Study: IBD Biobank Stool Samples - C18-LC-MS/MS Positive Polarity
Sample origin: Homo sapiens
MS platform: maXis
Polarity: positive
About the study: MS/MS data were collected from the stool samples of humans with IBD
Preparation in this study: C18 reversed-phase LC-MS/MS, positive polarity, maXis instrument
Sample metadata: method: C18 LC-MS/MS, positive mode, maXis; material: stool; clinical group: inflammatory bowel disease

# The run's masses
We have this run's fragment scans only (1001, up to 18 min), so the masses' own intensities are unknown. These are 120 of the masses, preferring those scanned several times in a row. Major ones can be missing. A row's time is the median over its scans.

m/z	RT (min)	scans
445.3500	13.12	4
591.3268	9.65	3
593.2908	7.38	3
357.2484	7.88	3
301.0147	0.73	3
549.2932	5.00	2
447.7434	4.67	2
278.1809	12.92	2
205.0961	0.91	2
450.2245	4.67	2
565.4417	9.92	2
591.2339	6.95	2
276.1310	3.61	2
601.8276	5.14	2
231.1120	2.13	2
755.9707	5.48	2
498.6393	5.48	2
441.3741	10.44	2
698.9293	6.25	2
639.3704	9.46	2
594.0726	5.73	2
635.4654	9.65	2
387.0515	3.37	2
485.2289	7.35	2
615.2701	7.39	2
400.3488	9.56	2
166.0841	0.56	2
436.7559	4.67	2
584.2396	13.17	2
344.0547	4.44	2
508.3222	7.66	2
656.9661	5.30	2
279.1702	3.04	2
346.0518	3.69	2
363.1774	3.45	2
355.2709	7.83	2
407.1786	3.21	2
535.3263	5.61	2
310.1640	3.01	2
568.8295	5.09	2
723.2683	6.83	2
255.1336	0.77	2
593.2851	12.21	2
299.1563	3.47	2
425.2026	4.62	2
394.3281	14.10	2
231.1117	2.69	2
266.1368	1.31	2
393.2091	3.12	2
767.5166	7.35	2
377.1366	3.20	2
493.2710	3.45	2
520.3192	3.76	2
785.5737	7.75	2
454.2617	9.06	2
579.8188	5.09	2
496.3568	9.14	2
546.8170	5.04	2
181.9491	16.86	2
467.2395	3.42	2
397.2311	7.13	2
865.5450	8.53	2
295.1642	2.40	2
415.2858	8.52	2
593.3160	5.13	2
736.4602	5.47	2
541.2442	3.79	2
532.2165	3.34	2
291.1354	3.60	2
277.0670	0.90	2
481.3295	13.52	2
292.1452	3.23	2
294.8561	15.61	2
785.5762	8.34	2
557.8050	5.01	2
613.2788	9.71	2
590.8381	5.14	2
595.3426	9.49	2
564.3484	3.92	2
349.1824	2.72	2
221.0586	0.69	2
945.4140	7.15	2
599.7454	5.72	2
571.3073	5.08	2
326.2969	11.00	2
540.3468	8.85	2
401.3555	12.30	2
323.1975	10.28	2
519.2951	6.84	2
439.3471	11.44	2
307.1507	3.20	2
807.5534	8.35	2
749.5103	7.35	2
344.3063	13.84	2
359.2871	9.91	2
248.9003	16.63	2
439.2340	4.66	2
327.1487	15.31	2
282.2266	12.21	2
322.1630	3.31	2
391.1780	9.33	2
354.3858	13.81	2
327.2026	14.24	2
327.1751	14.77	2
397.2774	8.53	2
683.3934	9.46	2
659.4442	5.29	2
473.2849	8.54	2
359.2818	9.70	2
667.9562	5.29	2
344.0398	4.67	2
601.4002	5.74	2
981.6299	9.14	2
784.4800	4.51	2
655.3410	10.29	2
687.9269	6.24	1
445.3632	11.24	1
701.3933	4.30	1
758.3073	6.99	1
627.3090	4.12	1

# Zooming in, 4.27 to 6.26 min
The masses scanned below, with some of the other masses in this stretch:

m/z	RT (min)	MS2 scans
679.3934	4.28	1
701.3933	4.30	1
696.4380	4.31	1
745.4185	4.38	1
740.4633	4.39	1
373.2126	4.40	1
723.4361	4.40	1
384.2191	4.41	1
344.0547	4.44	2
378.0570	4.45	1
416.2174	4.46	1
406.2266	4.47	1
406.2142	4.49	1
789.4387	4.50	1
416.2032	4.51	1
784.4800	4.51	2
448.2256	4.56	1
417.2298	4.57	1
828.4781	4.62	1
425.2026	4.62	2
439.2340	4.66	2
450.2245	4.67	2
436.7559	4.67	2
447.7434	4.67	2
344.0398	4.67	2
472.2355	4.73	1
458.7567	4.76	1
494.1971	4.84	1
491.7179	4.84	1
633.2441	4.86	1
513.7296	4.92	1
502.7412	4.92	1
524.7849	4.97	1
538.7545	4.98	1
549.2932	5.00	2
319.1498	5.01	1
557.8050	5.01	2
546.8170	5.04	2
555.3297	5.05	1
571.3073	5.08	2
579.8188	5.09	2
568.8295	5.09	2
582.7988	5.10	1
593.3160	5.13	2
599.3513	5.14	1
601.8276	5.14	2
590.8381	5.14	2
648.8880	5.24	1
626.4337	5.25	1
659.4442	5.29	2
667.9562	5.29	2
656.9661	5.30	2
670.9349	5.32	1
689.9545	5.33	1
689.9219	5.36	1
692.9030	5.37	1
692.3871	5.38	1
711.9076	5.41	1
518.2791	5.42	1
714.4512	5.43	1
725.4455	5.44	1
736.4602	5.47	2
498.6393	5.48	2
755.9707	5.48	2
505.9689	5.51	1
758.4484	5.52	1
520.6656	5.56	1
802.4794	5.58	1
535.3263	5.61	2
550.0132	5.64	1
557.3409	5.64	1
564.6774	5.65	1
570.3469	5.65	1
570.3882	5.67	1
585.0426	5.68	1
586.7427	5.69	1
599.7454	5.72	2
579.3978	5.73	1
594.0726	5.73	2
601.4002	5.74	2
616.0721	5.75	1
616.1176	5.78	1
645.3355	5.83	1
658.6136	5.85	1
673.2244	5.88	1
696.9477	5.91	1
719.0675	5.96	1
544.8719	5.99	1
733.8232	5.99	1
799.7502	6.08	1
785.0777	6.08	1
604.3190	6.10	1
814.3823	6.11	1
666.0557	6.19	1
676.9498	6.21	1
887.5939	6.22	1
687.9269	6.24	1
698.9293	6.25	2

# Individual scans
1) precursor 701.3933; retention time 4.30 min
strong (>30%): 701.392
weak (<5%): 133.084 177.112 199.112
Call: Tentatively HO-PEG15-OH, OCCOCCOCCOCCOCCOCCOCCOCCOCCOCCOCCOCCOCCOCCOCCO (C30H62O16, [M+Na]+). Confidence 0.67. Class: Organooxygen compounds. This ion alone may not settle the call.

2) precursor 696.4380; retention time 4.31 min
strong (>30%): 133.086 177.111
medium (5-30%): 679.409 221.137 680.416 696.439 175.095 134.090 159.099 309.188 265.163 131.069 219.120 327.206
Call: Comes out with scan 1, and together they fit one molecule, C30H62O16, as [M+Na]+ there and [M+NH4]+ here. Precursor loses NH3 to 679.409. Tentatively HO-PEG15-OH, OCCOCCOCCOCCOCCOCCOCCOCCOCCOCCOCCOCCOCCOCCOCCO (C30H62O16, [M+NH4]+). Confidence 0.67. Class: Organooxygen compounds.
Ranked candidates for C30H62O16 [M+NH4]+: HO-PEG15-OH, OCCOCCOCCOCCOCCOCCOCCOCCOCCOCCOCCOCCOCCOCCOCCO: 67%; something else: 33%

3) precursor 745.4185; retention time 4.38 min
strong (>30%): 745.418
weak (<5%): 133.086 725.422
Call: Tentatively HO-PEG16-OH, OCCOCCOCCOCCOCCOCCOCCOCCOCCOCCOCCOCCOCCOCCOCCOCCO or a related isomer (C32H66O17, [M+Na]+). This ion alone may not settle the call. Confidence 0.69.

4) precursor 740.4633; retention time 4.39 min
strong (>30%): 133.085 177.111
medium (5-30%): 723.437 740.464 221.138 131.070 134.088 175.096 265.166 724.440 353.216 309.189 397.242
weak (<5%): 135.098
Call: Comes out with scan 3, and together they fit one molecule, C32H66O17, as [M+Na]+ there and [M+NH4]+ here. Precursor loses NH3 to 723.437. [M+NH4]+ of C32H66O17; probably HO-PEG16-OH, OCCOCCOCCOCCOCCOCCOCCOCCOCCOCCOCCOCCOCCOCCOCCOCCO or a near isomer. Confidence 0.73.
Ranked candidates for C32H66O17 [M+NH4]+: HO-PEG16-OH, OCCOCCOCCOCCOCCOCCOCCOCCOCCOCCOCCOCCOCCOCCOCCOCCO: 47%; CCOC(O)COCCOCCOCCOCCOCCOCCOCCOCCOCCOCCOCCOCCOCCOCCO: 5%; something else: 48%

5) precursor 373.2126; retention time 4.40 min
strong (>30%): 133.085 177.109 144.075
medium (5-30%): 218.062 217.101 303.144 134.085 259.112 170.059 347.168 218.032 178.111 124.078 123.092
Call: By mass alone: 123.092 C7H11N2+. Formula: undetermined. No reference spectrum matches.

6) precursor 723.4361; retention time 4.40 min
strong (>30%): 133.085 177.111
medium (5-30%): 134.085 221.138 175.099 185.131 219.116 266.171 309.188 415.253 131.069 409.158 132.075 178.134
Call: Appears at about the same time as scan 4, and together they fit one molecule, C32H66O17, as [M+NH4]+ there and [M+H]+ here. HO-PEG16-OH, OCCOCCOCCOCCOCCOCCOCCOCCOCCOCCOCCOCCOCCOCCOCCOCCO; C32H66O17, [M+H]+. No standard was run. Confidence 1.00. Class: Organooxygen compounds.
Ranked candidates for C32H66O17 [M+H]+: HO-PEG16-OH, OCCOCCOCCOCCOCCOCCOCCOCCOCCOCCOCCOCCOCCOCCOCCOCCO: 100%; something else: 0%

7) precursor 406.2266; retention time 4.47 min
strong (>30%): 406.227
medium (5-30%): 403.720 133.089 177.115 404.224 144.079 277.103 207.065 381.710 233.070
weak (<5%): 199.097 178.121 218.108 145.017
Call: Formula: undetermined. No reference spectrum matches.

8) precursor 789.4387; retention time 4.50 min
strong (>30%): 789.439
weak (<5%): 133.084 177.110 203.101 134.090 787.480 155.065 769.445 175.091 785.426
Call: Tentative composition C34H70NaO18+. This ion alone may not settle the call.

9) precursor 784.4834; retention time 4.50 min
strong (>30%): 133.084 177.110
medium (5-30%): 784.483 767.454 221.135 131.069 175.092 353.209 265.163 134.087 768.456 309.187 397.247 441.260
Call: Precursor loses NH3 to 767.454. Likely HO-PEG17-OH, OCCOCCOCCOCCOCCOCCOCCOCCOCCOCCOCCOCCOCCOCCOCCOCCOCCO (C34H70O18, [M+NH4]+). Confidence 0.74. Class: Organooxygen compounds.
Ranked candidates for C34H70O18 [M+NH4]+: HO-PEG17-OH, OCCOCCOCCOCCOCCOCCOCCOCCOCCOCCOCCOCCOCCOCCOCCOCCOCCO: 74%; something else: 26%

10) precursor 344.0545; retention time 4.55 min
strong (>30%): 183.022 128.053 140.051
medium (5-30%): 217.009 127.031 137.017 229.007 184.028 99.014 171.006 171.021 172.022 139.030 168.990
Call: Ranked ion formulas (unconfirmed): C12H14N3O7S+, score 0.69. The first would be C12H13N3O7S as [M+H]+. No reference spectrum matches.

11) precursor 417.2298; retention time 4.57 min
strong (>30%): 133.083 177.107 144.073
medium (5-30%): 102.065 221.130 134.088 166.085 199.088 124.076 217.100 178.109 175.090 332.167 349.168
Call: By mass alone: 124.076 C7H10NO+, 102.065 C3H8N3O+. Formula: undetermined. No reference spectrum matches.

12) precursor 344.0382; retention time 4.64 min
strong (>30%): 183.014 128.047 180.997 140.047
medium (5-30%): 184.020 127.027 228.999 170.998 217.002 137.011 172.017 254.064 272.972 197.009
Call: Formula: undetermined. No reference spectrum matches.

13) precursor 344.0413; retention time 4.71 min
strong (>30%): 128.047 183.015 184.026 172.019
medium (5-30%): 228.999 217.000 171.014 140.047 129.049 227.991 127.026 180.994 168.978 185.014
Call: Ranked ion formulas (unconfirmed): C13H14NO8S+, score 0.23. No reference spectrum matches.

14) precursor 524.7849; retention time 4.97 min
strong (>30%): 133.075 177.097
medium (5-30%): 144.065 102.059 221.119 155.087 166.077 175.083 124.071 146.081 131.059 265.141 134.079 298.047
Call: By mass alone: 146.081 C6H12NO3+, 144.065 C6H10NO3+, 131.059 C8H7N2+. Formula: undetermined. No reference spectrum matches.

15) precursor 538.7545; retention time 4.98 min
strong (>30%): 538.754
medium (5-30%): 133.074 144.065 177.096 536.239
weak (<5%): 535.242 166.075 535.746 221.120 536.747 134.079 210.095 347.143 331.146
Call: By mass alone: 144.065 C6H10NO3+. Formula: undetermined. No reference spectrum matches.

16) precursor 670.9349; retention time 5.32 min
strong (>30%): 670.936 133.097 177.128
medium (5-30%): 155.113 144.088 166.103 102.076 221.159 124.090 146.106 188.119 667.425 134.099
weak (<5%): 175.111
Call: Formula: undetermined. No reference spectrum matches.

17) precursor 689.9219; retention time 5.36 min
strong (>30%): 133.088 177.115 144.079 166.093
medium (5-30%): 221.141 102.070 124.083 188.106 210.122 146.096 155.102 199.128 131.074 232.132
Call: By mass alone: 146.096 C10H12N+. Formula: undetermined. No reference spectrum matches.

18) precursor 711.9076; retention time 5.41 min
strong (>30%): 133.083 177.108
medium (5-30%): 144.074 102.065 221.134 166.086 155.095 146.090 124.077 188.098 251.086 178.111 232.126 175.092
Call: By mass alone: 102.065 C3H8N3O+. Formula: undetermined. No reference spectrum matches.

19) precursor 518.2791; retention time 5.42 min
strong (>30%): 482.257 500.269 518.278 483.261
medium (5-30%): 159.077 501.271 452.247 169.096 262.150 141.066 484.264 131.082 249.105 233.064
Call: Precursor loses H2O to 500.269, 2 H2O to 482.257. Formula: undetermined. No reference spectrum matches.

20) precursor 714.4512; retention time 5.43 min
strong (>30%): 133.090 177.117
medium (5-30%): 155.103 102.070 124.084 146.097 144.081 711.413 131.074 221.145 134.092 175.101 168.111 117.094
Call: By mass alone: 146.097 C10H12N+, 144.081 C10H10N+. Formula: undetermined. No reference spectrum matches.

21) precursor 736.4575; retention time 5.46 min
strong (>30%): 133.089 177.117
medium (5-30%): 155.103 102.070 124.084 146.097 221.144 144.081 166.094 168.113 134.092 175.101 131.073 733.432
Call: By mass alone: 146.097 C10H12N+, 144.081 C10H10N+. Formula: undetermined. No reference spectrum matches.

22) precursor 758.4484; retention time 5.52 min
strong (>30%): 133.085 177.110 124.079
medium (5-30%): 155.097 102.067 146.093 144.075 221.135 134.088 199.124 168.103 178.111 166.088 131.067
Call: By mass alone: 168.103 C9H14NO2+, 144.075 C5H10N3O2+. Formula: undetermined. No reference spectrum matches.

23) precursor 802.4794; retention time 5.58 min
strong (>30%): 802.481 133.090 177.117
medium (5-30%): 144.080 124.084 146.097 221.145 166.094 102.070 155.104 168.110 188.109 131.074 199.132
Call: By mass alone: 144.080 C10H10N+. Formula: undetermined. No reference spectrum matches.

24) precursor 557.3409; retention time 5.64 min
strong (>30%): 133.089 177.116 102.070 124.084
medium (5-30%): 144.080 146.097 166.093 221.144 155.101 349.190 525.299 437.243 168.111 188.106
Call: By mass alone: 146.097 C10H12N+, 144.080 C10H10N+. Formula: undetermined. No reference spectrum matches.

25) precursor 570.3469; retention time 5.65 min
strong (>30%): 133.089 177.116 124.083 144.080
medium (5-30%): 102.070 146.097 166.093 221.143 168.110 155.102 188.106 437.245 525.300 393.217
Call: By mass alone: 146.097 C10H12N+, 144.080 C10H10N+. Formula: undetermined. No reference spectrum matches.

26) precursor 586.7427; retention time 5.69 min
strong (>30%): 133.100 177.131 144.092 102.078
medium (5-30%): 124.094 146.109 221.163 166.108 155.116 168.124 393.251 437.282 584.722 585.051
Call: By mass alone: 133.100 C10H13+. Formula: undetermined. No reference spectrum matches.

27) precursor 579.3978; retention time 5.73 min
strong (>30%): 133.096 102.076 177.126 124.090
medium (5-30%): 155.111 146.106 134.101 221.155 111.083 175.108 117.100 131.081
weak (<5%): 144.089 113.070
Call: By mass alone: 133.096 C5H13N2O2+, 131.081 C5H11N2O2+. Formula: undetermined. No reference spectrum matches.

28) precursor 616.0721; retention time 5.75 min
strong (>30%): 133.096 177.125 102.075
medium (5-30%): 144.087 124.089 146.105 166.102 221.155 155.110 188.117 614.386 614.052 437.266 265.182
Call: By mass alone: 133.096 C5H13N2O2+. Formula: undetermined. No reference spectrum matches.

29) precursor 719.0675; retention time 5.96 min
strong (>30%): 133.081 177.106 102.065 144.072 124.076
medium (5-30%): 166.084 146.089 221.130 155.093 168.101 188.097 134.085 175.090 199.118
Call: By mass alone: 124.076 C7H10NO+, 102.065 C3H8N3O+. Formula: undetermined. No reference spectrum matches.

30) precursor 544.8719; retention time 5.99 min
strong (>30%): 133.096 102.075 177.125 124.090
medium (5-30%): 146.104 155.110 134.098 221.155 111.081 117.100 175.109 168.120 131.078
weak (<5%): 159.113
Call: By mass alone: 133.096 C5H13N2O2+, 111.081 C7H11O+. Formula: undetermined. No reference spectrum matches.

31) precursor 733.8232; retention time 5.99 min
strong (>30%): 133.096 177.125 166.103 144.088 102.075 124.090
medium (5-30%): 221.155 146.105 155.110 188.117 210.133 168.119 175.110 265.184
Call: By mass alone: 133.096 C5H13N2O2+. Formula: undetermined. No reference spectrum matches.

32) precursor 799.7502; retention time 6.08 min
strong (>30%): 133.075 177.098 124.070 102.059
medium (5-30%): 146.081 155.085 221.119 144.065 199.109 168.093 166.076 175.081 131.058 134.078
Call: By mass alone: 155.085 C12H11+, 146.081 C6H12NO3+, 144.065 C6H10NO3+. Formula: undetermined. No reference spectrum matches.

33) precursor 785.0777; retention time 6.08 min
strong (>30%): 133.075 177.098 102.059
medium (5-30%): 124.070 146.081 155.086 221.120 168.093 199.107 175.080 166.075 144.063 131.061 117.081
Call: By mass alone: 155.086 C12H11+, 146.081 C6H12NO3+. Formula: undetermined. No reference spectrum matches.

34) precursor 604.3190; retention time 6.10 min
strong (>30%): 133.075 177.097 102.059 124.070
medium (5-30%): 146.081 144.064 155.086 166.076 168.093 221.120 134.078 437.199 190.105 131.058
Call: By mass alone: 155.086 C12H11+, 146.081 C6H12NO3+. Formula: undetermined. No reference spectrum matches.

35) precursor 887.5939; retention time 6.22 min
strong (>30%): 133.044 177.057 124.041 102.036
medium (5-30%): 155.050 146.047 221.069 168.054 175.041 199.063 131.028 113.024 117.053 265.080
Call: By mass alone: 117.053 C5H9O3+, 113.024 C5H5O3+. Formula: undetermined. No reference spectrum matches.

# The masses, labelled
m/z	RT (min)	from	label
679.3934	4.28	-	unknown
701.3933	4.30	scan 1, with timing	probably [M+Na]+ of the molecule that gives 696.4380 (tentatively HO-PEG15-OH), usually a lab contaminant
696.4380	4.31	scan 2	tentatively HO-PEG15-OH, C30H62O16 [M+NH4]+, usually a lab contaminant
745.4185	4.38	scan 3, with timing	probably [M+Na]+ of the molecule that gives 723.4361 (HO-PEG16-OH), usually a lab contaminant
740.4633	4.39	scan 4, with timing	probably [M+NH4]+ of the molecule that gives 723.4361 (HO-PEG16-OH), usually a lab contaminant
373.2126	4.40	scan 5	unknown
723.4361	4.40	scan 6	HO-PEG16-OH, C32H66O17 [M+H]+, usually a lab contaminant
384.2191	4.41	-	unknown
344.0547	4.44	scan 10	unknown
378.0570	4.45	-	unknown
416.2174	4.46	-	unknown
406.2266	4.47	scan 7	unknown
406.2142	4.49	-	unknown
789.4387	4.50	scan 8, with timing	probably [M+Na]+ of the molecule that gives 784.4800 (likely HO-PEG17-OH), usually a lab contaminant
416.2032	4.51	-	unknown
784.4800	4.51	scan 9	likely HO-PEG17-OH, C34H70O18 [M+NH4]+, usually a lab contaminant
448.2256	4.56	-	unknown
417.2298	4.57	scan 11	unknown
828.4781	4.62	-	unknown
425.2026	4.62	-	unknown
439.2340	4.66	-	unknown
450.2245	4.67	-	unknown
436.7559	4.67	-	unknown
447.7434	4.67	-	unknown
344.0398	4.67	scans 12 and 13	unknown
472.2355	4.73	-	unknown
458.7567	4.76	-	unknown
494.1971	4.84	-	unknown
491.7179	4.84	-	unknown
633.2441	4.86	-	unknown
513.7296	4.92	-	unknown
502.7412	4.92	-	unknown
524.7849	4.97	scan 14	unknown
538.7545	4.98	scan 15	unknown
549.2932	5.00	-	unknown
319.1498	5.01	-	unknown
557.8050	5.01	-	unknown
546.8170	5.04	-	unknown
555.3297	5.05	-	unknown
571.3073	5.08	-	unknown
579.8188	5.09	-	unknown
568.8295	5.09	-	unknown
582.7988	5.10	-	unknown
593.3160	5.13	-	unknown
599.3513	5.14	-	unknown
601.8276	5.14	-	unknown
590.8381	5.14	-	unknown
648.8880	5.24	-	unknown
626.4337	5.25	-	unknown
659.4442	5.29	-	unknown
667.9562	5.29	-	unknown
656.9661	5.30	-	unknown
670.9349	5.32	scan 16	unknown
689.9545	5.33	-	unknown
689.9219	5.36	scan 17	unknown
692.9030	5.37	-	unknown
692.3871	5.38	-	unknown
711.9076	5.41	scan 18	unknown
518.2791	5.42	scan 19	unknown
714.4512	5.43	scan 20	unknown
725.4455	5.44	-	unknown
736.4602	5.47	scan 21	unknown
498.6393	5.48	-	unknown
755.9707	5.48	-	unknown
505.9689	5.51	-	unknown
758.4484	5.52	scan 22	unknown
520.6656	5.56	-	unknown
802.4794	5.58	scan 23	unknown
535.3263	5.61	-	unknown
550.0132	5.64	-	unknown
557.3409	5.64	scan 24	unknown
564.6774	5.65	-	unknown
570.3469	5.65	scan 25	unknown
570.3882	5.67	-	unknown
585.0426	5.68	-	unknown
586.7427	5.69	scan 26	unknown
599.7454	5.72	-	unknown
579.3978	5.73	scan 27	unknown
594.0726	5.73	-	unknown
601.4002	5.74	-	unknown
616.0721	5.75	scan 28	unknown
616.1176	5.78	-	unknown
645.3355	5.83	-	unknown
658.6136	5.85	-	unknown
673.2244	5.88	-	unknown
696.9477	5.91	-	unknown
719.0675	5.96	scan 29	unknown
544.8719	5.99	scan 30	unknown
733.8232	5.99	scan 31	unknown
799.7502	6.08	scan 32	unknown
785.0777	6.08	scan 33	unknown
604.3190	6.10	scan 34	unknown
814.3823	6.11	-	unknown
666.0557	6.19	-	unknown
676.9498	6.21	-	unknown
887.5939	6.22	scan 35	unknown
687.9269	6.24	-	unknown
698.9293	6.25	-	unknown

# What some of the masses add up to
- At 4.31 min, 2 masses probably come from one molecule, tentatively HO-PEG15-OH (C30H62O16), usually a lab contaminant: 696.4380 [M+NH4]+ and 701.3933 [M+Na]+.
- At 4.40 min, 3 masses probably come from one molecule, HO-PEG16-OH (C32H66O17), usually a lab contaminant: 723.4361 [M+H]+, 745.4185 [M+Na]+ and 740.4633 [M+NH4]+.
- At 4.51 min, 2 masses probably come from one molecule, likely HO-PEG17-OH (C34H70O18), usually a lab contaminant: 784.4800 [M+NH4]+ and 789.4387 [M+Na]+.